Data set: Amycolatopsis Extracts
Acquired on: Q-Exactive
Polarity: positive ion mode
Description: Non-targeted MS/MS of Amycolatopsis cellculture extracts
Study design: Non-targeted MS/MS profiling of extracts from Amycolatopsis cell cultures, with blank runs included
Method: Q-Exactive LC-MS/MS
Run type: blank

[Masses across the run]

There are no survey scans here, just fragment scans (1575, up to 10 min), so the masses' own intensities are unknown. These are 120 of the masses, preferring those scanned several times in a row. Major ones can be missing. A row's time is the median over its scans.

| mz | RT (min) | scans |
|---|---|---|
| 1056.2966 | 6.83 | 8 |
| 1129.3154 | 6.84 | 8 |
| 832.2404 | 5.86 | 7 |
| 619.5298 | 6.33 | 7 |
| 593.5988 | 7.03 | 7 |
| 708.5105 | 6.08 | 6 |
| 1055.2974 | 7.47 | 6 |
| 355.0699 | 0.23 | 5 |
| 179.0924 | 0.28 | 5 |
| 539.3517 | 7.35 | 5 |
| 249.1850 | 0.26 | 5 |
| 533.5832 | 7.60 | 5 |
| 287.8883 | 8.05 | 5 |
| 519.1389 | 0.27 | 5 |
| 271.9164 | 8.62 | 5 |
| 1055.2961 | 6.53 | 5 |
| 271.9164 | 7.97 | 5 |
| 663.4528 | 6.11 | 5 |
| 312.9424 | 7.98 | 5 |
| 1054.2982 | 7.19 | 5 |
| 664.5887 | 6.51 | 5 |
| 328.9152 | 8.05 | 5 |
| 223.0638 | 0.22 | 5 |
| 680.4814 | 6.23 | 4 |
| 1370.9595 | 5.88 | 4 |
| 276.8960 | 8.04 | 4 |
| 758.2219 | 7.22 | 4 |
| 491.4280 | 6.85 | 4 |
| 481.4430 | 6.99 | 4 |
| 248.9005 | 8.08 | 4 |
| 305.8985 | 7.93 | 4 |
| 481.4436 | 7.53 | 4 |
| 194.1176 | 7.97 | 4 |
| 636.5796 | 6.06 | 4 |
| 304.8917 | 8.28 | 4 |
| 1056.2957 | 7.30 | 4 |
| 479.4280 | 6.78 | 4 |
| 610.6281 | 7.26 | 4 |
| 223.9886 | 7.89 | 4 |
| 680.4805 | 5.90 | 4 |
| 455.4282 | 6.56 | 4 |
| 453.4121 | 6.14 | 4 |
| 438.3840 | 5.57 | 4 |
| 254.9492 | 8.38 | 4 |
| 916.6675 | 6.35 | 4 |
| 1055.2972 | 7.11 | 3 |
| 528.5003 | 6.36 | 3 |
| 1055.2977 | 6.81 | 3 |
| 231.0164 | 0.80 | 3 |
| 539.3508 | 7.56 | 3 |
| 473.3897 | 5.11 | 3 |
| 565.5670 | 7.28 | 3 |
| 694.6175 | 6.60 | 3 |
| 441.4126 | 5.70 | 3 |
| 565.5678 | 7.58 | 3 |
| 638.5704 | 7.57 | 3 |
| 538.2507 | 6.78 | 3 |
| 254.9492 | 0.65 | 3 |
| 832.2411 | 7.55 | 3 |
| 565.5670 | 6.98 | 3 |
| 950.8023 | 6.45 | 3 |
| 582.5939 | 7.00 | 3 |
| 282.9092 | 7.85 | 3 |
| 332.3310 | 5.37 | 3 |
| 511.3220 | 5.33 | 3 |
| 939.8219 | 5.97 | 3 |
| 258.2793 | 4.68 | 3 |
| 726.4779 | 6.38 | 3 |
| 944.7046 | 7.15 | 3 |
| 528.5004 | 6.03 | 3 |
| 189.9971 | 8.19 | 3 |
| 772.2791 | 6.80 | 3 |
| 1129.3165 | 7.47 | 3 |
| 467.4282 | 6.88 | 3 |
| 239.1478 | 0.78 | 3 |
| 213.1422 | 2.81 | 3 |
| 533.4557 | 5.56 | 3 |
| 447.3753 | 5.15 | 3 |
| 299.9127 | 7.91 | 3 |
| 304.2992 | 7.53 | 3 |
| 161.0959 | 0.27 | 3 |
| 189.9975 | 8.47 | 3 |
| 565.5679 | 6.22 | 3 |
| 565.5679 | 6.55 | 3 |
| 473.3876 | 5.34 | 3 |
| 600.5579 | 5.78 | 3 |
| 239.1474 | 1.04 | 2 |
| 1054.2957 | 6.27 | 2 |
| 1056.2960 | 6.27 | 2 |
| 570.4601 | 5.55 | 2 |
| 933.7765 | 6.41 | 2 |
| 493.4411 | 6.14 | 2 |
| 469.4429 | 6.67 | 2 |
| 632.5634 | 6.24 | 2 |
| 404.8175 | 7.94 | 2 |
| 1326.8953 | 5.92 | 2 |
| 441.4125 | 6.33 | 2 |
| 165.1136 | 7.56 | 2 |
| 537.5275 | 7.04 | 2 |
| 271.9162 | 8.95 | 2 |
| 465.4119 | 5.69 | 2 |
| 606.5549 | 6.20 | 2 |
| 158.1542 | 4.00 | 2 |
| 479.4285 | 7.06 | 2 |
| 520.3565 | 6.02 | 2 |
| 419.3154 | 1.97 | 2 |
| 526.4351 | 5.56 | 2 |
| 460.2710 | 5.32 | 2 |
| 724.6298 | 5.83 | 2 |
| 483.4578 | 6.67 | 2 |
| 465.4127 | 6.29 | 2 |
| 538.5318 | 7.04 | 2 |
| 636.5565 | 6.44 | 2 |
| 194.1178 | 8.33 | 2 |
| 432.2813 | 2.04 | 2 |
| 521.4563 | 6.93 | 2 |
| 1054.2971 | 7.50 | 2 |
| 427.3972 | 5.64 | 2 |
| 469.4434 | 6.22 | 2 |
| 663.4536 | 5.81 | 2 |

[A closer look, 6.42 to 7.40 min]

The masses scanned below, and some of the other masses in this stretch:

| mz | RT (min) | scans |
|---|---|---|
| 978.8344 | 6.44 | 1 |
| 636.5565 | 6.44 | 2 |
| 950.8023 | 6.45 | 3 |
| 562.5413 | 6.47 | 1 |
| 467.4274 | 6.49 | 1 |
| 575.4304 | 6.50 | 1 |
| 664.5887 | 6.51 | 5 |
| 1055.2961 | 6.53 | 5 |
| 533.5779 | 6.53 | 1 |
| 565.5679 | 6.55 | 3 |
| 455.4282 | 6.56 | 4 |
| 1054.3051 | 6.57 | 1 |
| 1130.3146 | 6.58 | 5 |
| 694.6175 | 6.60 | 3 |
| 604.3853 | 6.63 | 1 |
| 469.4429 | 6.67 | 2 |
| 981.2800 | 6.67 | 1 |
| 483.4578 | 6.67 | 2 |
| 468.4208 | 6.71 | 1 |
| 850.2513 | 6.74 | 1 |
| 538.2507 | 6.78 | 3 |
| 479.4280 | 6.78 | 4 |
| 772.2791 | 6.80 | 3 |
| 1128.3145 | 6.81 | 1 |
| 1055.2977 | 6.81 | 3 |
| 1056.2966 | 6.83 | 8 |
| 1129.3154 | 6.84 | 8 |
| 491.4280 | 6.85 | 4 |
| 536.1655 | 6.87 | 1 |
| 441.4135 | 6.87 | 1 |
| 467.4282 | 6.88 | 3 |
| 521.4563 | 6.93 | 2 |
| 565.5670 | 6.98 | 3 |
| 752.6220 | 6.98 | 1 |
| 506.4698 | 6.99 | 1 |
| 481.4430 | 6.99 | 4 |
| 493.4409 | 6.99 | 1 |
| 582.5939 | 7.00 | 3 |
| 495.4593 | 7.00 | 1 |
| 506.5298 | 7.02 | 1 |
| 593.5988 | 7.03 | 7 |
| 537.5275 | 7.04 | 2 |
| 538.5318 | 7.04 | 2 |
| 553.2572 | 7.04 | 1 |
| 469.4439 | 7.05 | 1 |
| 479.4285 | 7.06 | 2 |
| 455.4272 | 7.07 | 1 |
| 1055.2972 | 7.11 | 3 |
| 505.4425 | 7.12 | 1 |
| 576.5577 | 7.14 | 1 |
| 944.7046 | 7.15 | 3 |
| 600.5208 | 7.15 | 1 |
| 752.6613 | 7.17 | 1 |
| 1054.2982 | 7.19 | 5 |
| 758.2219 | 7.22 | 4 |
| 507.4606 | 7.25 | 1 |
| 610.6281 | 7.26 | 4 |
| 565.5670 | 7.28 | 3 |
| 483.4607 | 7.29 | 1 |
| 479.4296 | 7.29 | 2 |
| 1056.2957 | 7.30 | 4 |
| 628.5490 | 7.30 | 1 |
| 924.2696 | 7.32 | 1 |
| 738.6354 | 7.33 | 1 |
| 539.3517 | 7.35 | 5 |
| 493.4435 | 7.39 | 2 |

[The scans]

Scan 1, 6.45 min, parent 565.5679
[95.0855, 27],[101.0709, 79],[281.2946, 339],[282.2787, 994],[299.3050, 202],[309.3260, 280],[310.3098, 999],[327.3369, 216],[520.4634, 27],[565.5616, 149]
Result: Likely N-[2-(hexadecanoylamino)ethyl]octadecanamide, CCCCCCCCCCCCCCCCCC(=O)NCCNC(=O)CCCCCCCCCCCCCCC or a close isomer (C36H72N2O2, [M+H]+). Likely class: Fatty Acyls.
Peak formulas, by exact mass:
  101.0709 = C4H9N2O+
  281.2946 = C18H37N2+
  282.2787 = C18H36NO+
  299.3050 = C18H39N2O+
  309.3260 = C20H41N2+
  310.3098 = C20H40NO+
  327.3369 = C20H43N2O+
  565.5616 = C36H73N2O2+ precursor

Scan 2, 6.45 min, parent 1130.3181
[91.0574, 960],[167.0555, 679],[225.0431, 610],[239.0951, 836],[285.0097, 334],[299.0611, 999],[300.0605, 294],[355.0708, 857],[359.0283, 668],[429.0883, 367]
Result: Reads as siloxane background ion.

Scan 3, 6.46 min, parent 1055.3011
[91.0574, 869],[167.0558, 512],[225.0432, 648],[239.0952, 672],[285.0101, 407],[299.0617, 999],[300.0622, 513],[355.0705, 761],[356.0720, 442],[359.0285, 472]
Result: Reads as siloxane background ion.

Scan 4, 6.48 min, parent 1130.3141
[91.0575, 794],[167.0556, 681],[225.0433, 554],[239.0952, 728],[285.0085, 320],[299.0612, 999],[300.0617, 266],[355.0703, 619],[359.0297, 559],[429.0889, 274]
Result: Reads as siloxane background ion.

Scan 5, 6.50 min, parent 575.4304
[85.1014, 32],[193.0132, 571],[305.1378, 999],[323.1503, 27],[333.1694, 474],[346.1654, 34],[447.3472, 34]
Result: Tentatively 4-O-decyl 1-O,2-O-dioctyl benzene-1,2,4-tricarboxylate, CCCCCCCCCCOC(=O)c1ccc(C(=O)OCCCCCCCC)c(C(=O)OCCCCCCCC)c1 or a related isomer (C35H58O6, [M+H]+). Likely class: Benzene and substituted derivatives.
Peak formulas, by exact mass:
  193.0132 = C9H5O5+
  305.1378 = C17H21O5+
  333.1694 = C19H25O5+

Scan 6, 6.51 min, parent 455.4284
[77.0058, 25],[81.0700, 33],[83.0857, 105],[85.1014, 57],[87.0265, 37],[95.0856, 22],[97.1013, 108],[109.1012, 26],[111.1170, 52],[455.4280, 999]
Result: Candidate ion formulas, none certain: C32H55O+, score 0.65; C29H59OS+, score 0.10. Assuming C32H55O+: fragment formulas: 111.1170 C8H15+, 109.1012 C8H13+, 97.1013 C7H13+, 95.0856 C7H11+, 85.1014 C6H13+, 83.0857 C6H11+, 81.0700 C6H9+.

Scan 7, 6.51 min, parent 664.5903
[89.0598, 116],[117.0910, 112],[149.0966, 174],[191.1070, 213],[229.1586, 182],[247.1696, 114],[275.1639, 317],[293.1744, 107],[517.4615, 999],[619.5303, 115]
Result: C41H78NO5+; most likely C41H74O5 as [M+NH4]+. No structure assigned.
Peak formulas, by exact mass:
  117.0910 = C6H13O2+
  149.0966 = C10H13O+
  191.1070 = C12H15O2+
  229.1586 = C16H21O+
  247.1696 = C16H23O2+
  275.1639 = C17H23O3+
  293.1744 = C17H25O4+
  517.4615 = C34H61O3+ loss of C7H17NO2
  619.5303 = C39H71O5+ loss of C2H7N

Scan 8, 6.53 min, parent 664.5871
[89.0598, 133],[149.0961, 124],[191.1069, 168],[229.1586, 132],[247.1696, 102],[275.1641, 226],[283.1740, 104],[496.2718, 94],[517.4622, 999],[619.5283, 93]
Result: C41H78NO5+; most likely C41H74O5 as [M+NH4]+. No structure assigned.
Peak formulas, by exact mass:
  149.0961 = C10H13O+
  191.1069 = C12H15O2+
  229.1586 = C16H21O+
  247.1696 = C16H23O2+
  275.1641 = C17H23O3+
  517.4622 = C34H61O3+ loss of C7H17NO2
  619.5283 = C39H71O5+ loss of C2H7N

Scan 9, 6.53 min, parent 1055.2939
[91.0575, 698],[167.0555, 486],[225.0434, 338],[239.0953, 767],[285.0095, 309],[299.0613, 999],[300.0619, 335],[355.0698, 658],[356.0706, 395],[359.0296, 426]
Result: Reads as siloxane background ion.

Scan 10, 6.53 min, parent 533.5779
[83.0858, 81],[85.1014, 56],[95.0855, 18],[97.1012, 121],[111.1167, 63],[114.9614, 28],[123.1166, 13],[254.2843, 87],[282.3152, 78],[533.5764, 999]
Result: Candidate ion formulas, none certain: C36H73N2+, score 0.43. Fragments with one fitting formula: 123.1166 C9H15+, 111.1167 C8H15+, 97.1012 C7H13+, 95.0855 C7H11+, 85.1014 C6H13+, 83.0858 C6H11+.

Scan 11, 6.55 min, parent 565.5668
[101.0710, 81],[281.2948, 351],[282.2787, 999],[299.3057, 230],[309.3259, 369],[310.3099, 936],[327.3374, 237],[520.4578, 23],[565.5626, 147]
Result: Likely N-[2-(hexadecanoylamino)ethyl]octadecanamide, CCCCCCCCCCCCCCCCCC(=O)NCCNC(=O)CCCCCCCCCCCCCCC or a close isomer (C36H72N2O2, [M+H]+). Likely class: Fatty Acyls.
Peak formulas, by exact mass:
  101.0710 = C4H9N2O+
  281.2948 = C18H37N2+
  282.2787 = C18H36NO+
  299.3057 = C18H39N2O+
  309.3259 = C20H41N2+
  310.3099 = C20H40NO+
  327.3374 = C20H43N2O+
  565.5626 = C36H73N2O2+ precursor

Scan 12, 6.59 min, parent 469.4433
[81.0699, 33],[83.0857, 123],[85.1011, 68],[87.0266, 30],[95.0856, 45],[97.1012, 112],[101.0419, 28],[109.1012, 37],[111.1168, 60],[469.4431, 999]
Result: Candidate ion formulas, none certain: C33H57O+, score 0.26. Fragments with one fitting formula: 111.1168 C8H15+, 109.1012 C8H13+, 97.1012 C7H13+, 95.0856 C7H11+, 85.1011 C6H13+, 83.0857 C6H11+, 81.0699 C6H9+.

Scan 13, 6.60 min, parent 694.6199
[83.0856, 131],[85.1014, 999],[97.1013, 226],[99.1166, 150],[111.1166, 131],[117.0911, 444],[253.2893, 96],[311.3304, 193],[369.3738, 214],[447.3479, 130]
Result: C39H84NO8+; most likely C39H80O8 as [M+NH4]+. No structure assigned.
Possible structures for C39H80O8 [M+NH4]+ (probability):
  CCCCCCCCCCCCCCCCCCOCC(C)OCC(C)OCC(C)OCC(C)OCC(C)OCC(C)OCC(C)O (in silico): 19%
  CCCCCCCCCCCCCCCCCCOC(C)COC(C)COC(C)COC(C)COC(C)COC(C)COC(C)CO: 7%
  not listed: 74%
Peak formulas, by exact mass:
  83.0856 = C6H11+
  85.1014 = C6H13+
  97.1013 = C7H13+
  99.1166 = C7H15+
  111.1166 = C8H15+
  117.0911 = C6H13O2+
  253.2893 = C18H37+
  311.3304 = C21H43O+
  369.3738 = C24H49O2+

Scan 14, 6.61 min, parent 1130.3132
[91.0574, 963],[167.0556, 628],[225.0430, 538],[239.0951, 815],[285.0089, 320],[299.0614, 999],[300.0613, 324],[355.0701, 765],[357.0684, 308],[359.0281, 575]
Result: Reads as siloxane background ion.

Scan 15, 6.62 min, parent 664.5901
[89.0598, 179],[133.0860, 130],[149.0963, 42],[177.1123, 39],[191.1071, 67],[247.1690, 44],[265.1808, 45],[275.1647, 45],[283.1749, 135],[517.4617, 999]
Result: Ion formula probably C41H78NO5+.
Peak formulas, by exact mass:
  149.0963 = C10H13O+
  191.1071 = C12H15O2+
  247.1690 = C16H23O2+
  265.1808 = C16H25O3+
  275.1647 = C17H23O3+
  517.4617 = C34H61O3+ loss of C7H17NO2

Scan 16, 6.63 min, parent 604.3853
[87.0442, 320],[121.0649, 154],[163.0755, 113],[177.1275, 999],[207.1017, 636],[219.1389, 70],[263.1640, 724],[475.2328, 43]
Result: Likely Cc1cc(CCC(=O)OCCOCCOCCOC(=O)CCc2cc(C)c(O)c(C(C)(C)C)c2)cc(C(C)(C)C)c1O (C34H50O8, [M+NH4]+). Likely class: Benzene and substituted derivatives.
Possible structures for C34H50O8 [M+NH4]+ (probability):
  Cc1cc(CCC(=O)OCCOCCOCCOC(=O)CCc2cc(C)c(O)c(C(C)(C)C)c2)cc(C(C)(C)C)c1O: 85%
  not listed: 15%
Peak formulas, by exact mass:
  87.0442 = C4H7O2+
  121.0649 = C8H9O+
  163.0755 = C10H11O2+
  177.1275 = C12H17O+ from *Cc1cc(C)c(O)c(C(C)(C)C)c1
  207.1017 = C12H15O3+
  219.1389 = C14H19O2+ from *C(=O)CCc1cc(C)c(O)c(C(C)(C)C)c1
  263.1640 = C16H23O3+ from *CCOC(=O)CCc1cc(C)c(O)c(C(C)(C)C)c1
  475.2328 = C26H35O8+ loss of C8H19N

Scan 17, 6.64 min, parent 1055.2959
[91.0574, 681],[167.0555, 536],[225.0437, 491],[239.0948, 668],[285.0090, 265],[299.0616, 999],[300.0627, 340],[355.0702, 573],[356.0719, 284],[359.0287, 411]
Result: Reads as siloxane background ion.

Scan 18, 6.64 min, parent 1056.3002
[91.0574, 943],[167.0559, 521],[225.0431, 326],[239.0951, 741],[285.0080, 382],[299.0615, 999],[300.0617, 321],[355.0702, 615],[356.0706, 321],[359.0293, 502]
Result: Reads as siloxane background ion.

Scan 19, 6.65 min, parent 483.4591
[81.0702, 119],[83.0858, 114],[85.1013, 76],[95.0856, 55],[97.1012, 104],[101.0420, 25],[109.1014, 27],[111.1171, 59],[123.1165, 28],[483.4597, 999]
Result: Candidate ion formulas, none certain: C34H59O+, score 0.42; C31H63OS+, score 0.21. Fragments with one fitting formula: 111.1171 C8H15+, 109.1014 C8H13+, 97.1012 C7H13+, 95.0856 C7H11+, 85.1013 C6H13+, 83.0858 C6H11+, 81.0702 C6H9+.

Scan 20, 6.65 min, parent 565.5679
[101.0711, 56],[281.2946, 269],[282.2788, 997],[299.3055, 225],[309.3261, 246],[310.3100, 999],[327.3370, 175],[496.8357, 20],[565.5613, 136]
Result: Likely N-[2-(hexadecanoylamino)ethyl]octadecanamide, CCCCCCCCCCCCCCCCCC(=O)NCCNC(=O)CCCCCCCCCCCCCCC or a close isomer (C36H72N2O2, [M+H]+).
Peak formulas, by exact mass:
  101.0711 = C4H9N2O+
  281.2946 = C18H37N2+
  282.2788 = C18H36NO+
  299.3055 = C18H39N2O+
  309.3261 = C20H41N2+
  310.3100 = C20H40NO+
  327.3370 = C20H43N2O+
  565.5613 = C36H73N2O2+ precursor

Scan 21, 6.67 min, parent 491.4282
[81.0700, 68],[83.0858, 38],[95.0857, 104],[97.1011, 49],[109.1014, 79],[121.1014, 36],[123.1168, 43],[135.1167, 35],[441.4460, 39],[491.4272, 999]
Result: Candidate ion formulas, none certain: C32H59OS+, score 0.34; C35H55O+, score 0.15. Fragments with one fitting formula: 135.1167 C10H15+, 123.1168 C9H15+, 121.1014 C9H13+, 109.1014 C8H13+, 97.1011 C7H13+, 95.0857 C7H11+, 83.0858 C6H11+, 81.0700 C6H9+.

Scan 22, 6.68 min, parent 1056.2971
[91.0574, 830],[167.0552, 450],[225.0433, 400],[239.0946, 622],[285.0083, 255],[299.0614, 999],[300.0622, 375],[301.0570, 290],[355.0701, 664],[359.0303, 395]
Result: Reads as siloxane background ion.

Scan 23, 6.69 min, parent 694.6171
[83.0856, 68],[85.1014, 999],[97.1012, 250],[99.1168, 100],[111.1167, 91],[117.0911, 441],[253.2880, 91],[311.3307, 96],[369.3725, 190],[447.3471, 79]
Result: C39H84NO8+; most likely C39H80O8 as [M+NH4]+. No structure assigned.
Possible structures for C39H80O8 [M+NH4]+ (probability):
  CCCCCCCCCCCCCCCCCCOCC(C)OCC(C)OCC(C)OCC(C)OCC(C)OCC(C)OCC(C)O (in silico): 19%
  CCCCCCCCCCCCCCCCCCOC(C)COC(C)COC(C)COC(C)COC(C)COC(C)COC(C)CO: 7%
  not listed: 74%
Peak formulas, by exact mass:
  83.0856 = C6H11+
  85.1014 = C6H13+
  97.1012 = C7H13+
  99.1168 = C7H15+
  111.1167 = C8H15+
  117.0911 = C6H13O2+
  253.2880 = C18H37+
  311.3307 = C21H43O+
  369.3725 = C24H49O2+

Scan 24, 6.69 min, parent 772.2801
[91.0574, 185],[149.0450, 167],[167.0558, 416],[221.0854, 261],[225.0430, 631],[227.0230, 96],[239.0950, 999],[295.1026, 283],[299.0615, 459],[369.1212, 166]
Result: Reads as siloxane background ion.

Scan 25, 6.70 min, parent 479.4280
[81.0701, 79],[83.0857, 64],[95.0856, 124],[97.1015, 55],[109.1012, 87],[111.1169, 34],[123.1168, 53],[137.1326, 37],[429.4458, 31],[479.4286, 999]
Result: Ion formula probably C31H59OS+.
Peak formulas, by exact mass:
  81.0701 = C6H9+
  83.0857 = C6H11+
  95.0856 = C7H11+
  97.1015 = C7H13+
  109.1012 = C8H13+
  111.1169 = C8H15+
  123.1168 = C9H15+
  137.1326 = C10H17+
  429.4458 = C31H57+ loss of H2OS
  479.4286 = C31H59OS+ precursor

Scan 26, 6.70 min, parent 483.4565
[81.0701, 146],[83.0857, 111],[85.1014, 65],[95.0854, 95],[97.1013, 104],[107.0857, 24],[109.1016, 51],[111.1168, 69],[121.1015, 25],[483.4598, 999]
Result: Candidate ion formulas, none certain: C34H59O+, score 0.63. If right, neutral C34H58O, [M+H]+. Assuming C34H59O+: fragments: 121.1015 C9H13+, 111.1168 C8H15+, 109.1016 C8H13+, 107.0857 C8H11+, 97.1013 C7H13+, 95.0854 C7H11+, 85.1014 C6H13+, 83.0857 C6H11+, 81.0701 C6H9+.

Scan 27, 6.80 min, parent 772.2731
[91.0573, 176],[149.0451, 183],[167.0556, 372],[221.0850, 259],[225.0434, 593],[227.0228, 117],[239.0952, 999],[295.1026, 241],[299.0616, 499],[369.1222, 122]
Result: Reads as siloxane background ion.

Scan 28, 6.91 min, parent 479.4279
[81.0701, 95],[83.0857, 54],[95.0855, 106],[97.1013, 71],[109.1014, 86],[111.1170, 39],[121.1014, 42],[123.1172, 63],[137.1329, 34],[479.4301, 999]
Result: Ion formula probably C31H59OS+.
Peak formulas, by exact mass:
  81.0701 = C6H9+
  83.0857 = C6H11+
  95.0855 = C7H11+
  97.1013 = C7H13+
  109.1014 = C8H13+
  111.1170 = C8H15+
  121.1014 = C9H13+
  123.1172 = C9H15+
  137.1329 = C10H17+
  479.4301 = C31H59OS+ precursor

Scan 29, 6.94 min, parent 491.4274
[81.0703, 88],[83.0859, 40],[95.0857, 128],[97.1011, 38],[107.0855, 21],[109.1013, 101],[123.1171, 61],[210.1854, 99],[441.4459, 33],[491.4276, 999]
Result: Fragments with one fitting formula: 123.1171 C9H15+, 109.1013 C8H13+, 107.0855 C8H11+, 97.1011 C7H13+, 95.0857 C7H11+, 83.0859 C6H11+, 81.0703 C6H9+.

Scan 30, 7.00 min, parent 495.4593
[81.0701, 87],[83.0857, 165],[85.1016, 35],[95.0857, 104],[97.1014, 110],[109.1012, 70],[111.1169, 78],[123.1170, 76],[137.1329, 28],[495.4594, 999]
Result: Candidate ion formulas, none certain: C35H59O+, score 0.39. Fragments with one fitting formula: 137.1329 C10H17+, 123.1170 C9H15+, 111.1169 C8H15+, 109.1012 C8H13+, 97.1014 C7H13+, 95.0857 C7H11+, 85.1016 C6H13+, 83.0857 C6H11+, 81.0701 C6H9+.

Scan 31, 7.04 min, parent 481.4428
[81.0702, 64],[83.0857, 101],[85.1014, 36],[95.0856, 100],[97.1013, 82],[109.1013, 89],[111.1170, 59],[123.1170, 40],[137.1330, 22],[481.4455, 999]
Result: Candidate ion formulas, none certain: C34H57O+, score 0.56. If right, neutral C34H56O, [M+H]+. Assuming C34H57O+: fragments: 137.1330 C10H17+, 123.1170 C9H15+, 111.1170 C8H15+, 109.1013 C8H13+, 97.1013 C7H13+, 95.0856 C7H11+, 85.1014 C6H13+, 83.0857 C6H11+, 81.0702 C6H9+.

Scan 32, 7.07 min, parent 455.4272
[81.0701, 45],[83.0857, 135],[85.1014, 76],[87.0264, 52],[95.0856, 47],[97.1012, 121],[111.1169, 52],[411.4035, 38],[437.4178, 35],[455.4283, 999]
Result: The ion is best explained as C32H55O+.
Peak formulas, by exact mass:
  81.0701 = C6H9+
  83.0857 = C6H11+
  85.1014 = C6H13+
  95.0856 = C7H11+
  97.1012 = C7H13+
  111.1169 = C8H15+
  437.4178 = C32H53+ loss of H2O
  455.4283 = C32H55O+ precursor

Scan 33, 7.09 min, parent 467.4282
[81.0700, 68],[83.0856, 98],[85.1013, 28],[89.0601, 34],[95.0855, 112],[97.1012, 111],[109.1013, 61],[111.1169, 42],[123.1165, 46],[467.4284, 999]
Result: Fragments with one fitting formula: 111.1169 C8H15+, 109.1013 C8H13+, 97.1012 C7H13+, 95.0855 C7H11+, 89.0601 C4H9O2+, 85.1013 C6H13+, 83.0856 C6H11+, 81.0700 C6H9+.

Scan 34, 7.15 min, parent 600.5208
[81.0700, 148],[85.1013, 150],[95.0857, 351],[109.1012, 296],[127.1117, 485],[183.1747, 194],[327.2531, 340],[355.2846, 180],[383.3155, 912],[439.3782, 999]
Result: [M+NH4]+ of TG 32:0, C35H66O6 (rule-based lipid annotation). Sum composition; the individual chains are not resolved.
Peak formulas, by exact mass:
  81.0700 = C6H9+
  85.1013 = C6H13+
  95.0857 = C7H11+
  109.1012 = C8H13+
  127.1117 = C8H15O+
  183.1747 = C12H23O+
  327.2531 = C19H35O4+
  355.2846 = C21H39O4+
  383.3155 = C23H43O4+
  439.3782 = C27H51O4+ loss of C8H19NO2

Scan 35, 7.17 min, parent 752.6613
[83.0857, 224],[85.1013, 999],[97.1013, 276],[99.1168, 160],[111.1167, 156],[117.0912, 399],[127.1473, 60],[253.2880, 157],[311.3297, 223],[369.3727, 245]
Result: C42H90NO9+; most likely C42H86O9 as [M+NH4]+. No structure assigned. Likely class: Organooxygen compounds.
Possible structures for C42H86O9 [M+NH4]+ (probability):
  CCCCCCCCCCCCCCCCCCOCC(C)OCC(C)OCC(C)OCC(C)OCC(C)OCC(C)OCC(C)OCC(C)O (in silico): 20%
  not listed: 80%
Peak formulas, by exact mass:
  83.0857 = C6H11+
  85.1013 = C6H13+
  97.1013 = C7H13+
  99.1168 = C7H15+
  111.1167 = C8H15+
  117.0912 = C6H13O2+
  127.1473 = C9H19+
  253.2880 = C18H37+
  311.3297 = C21H43O+
  369.3727 = C24H49O2+

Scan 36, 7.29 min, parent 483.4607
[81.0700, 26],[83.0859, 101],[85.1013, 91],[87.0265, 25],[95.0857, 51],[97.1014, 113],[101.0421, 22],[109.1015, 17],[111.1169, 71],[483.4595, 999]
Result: Candidate ion formulas, none certain: C31H63OS+, score 0.51; C34H59O+, score 0.43. If right, neutral C31H62OS, [M+H]+. Assuming C31H63OS+: assigned ions: 111.1169 C8H15+, 109.1015 C8H13+, 101.0421 C5H9S+, 97.1014 C7H13+, 95.0857 C7H11+, 87.0265 C4H7S+, 85.1013 C6H13+, 83.0859 C6H11+, 81.0700 C6H9+.

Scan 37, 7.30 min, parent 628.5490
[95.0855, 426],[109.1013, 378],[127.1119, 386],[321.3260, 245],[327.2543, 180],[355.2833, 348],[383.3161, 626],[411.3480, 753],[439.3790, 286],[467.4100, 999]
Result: Level 3: TG 34:0 | C37H70O6 | [M+NH4]+. Sum composition; the individual chains are not resolved.
Peak formulas, by exact mass:
  95.0855 = C7H11+
  109.1013 = C8H13+
  127.1119 = C8H15O+
  327.2543 = C19H35O4+
  355.2833 = C21H39O4+
  383.3161 = C23H43O4+
  411.3480 = C25H47O4+
  439.3790 = C27H51O4+ loss of C10H23NO2
  467.4100 = C29H55O4+ loss of C8H19NO2

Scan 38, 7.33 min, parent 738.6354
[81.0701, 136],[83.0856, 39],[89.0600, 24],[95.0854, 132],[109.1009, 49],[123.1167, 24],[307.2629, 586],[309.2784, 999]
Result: Candidate ion formulas, none certain: C48H84NO4+, score 0.15. Fragments with one fitting formula: 95.0854 C7H11+, 81.0701 C6H9+.

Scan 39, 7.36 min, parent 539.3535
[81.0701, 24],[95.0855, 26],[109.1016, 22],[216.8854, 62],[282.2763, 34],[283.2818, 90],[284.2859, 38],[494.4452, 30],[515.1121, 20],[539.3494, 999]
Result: Fragments with one fitting formula: 109.1016 C8H13+, 95.0855 C7H11+, 81.0701 C6H9+.

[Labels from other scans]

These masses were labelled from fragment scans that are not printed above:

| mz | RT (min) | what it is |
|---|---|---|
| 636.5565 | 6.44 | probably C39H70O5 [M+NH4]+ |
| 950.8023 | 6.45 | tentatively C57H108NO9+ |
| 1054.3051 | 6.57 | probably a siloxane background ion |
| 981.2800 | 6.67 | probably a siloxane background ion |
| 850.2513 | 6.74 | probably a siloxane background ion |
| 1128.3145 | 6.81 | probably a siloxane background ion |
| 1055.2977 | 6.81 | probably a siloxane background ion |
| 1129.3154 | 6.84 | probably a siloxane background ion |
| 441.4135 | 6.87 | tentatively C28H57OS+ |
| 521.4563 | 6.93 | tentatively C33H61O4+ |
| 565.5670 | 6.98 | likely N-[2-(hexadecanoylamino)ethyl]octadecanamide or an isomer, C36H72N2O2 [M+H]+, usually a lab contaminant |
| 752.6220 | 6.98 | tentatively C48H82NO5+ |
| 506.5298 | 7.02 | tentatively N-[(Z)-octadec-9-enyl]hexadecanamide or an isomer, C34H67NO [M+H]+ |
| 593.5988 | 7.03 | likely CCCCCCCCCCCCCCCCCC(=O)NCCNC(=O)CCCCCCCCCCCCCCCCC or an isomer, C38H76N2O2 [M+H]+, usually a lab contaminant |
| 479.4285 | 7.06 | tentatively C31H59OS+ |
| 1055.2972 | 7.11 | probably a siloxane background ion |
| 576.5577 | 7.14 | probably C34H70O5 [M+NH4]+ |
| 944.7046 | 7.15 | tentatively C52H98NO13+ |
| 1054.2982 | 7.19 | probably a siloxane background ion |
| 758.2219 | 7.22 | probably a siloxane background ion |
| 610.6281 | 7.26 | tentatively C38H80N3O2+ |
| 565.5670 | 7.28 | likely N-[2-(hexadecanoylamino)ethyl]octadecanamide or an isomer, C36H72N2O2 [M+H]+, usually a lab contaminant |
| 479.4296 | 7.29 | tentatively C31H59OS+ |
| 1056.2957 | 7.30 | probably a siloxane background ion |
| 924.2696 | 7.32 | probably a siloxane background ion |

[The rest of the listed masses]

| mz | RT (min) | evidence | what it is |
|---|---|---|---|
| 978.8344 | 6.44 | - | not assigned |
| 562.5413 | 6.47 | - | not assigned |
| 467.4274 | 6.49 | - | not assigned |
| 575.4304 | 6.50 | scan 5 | tentatively 4-O-decyl 1-O,2-O-dioctyl benzene-1,2,4-tricarboxylate or an isomer, C35H58O6 [M+H]+, usually a lab contaminant |
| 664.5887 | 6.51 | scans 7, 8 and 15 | probably C41H74O5 [M+NH4]+ |
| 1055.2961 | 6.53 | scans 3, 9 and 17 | probably a siloxane background ion |
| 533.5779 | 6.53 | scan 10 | not assigned |
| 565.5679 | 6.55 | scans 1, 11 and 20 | likely N-[2-(hexadecanoylamino)ethyl]octadecanamide or an isomer, C36H72N2O2 [M+H]+, usually a lab contaminant |
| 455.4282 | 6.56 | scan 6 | not assigned |
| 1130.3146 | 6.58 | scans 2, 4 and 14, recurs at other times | probably a siloxane background ion (perhaps background, or a peak's tail) |
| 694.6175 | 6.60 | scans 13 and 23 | probably C39H80O8 [M+NH4]+ |
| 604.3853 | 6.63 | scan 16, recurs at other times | likely Cc1cc(CCC(=O)OCCOCCOCCOC(=O)CCc2cc(C)c(O)c(C(C)(C)C)c2)cc(C(C)(C)C)c1O, C34H50O8 [M+NH4]+, usually a lab contaminant (perhaps background, or a peak's tail) |
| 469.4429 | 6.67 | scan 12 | not assigned |
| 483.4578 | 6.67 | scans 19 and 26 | not assigned |
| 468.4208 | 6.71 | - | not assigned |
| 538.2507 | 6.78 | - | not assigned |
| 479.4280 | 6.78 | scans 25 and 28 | tentatively C31H59OS+ |
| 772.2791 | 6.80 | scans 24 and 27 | probably a siloxane background ion |
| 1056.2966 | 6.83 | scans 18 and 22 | probably a siloxane background ion |
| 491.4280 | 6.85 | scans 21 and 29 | not assigned |
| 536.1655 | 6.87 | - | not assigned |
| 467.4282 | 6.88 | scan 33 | not assigned |
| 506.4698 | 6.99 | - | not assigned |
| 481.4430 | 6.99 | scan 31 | not assigned |
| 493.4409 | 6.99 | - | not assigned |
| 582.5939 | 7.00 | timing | probably [M+NH4]+ of the molecule that gives 565.5670 (likely N-[2-(hexadecanoylamino)ethyl]octadecanamide or an isomer), usually a lab contaminant |
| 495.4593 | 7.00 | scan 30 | not assigned |
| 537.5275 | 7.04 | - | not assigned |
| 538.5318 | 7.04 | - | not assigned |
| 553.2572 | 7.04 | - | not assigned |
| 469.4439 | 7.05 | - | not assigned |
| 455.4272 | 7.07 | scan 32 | C32H55O+ |
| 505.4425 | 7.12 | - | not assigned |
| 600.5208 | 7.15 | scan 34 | TG 32:0, C35H66O6 [M+NH4]+ |
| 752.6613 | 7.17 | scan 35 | probably C42H86O9 [M+NH4]+ |
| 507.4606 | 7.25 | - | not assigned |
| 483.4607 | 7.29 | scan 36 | not assigned |
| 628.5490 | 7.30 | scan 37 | TG 34:0, C37H70O6 [M+NH4]+ |
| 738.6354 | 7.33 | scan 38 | not assigned |
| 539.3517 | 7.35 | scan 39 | not assigned |
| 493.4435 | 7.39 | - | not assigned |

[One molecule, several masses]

- At 6.98 min, 2 masses probably come from one molecule, likely N-[2-(hexadecanoylamino)ethyl]octadecanamide or an isomer (C36H72N2O2), usually a lab contaminant: 565.5670 [M+H]+ and 582.5939 [M+NH4]+.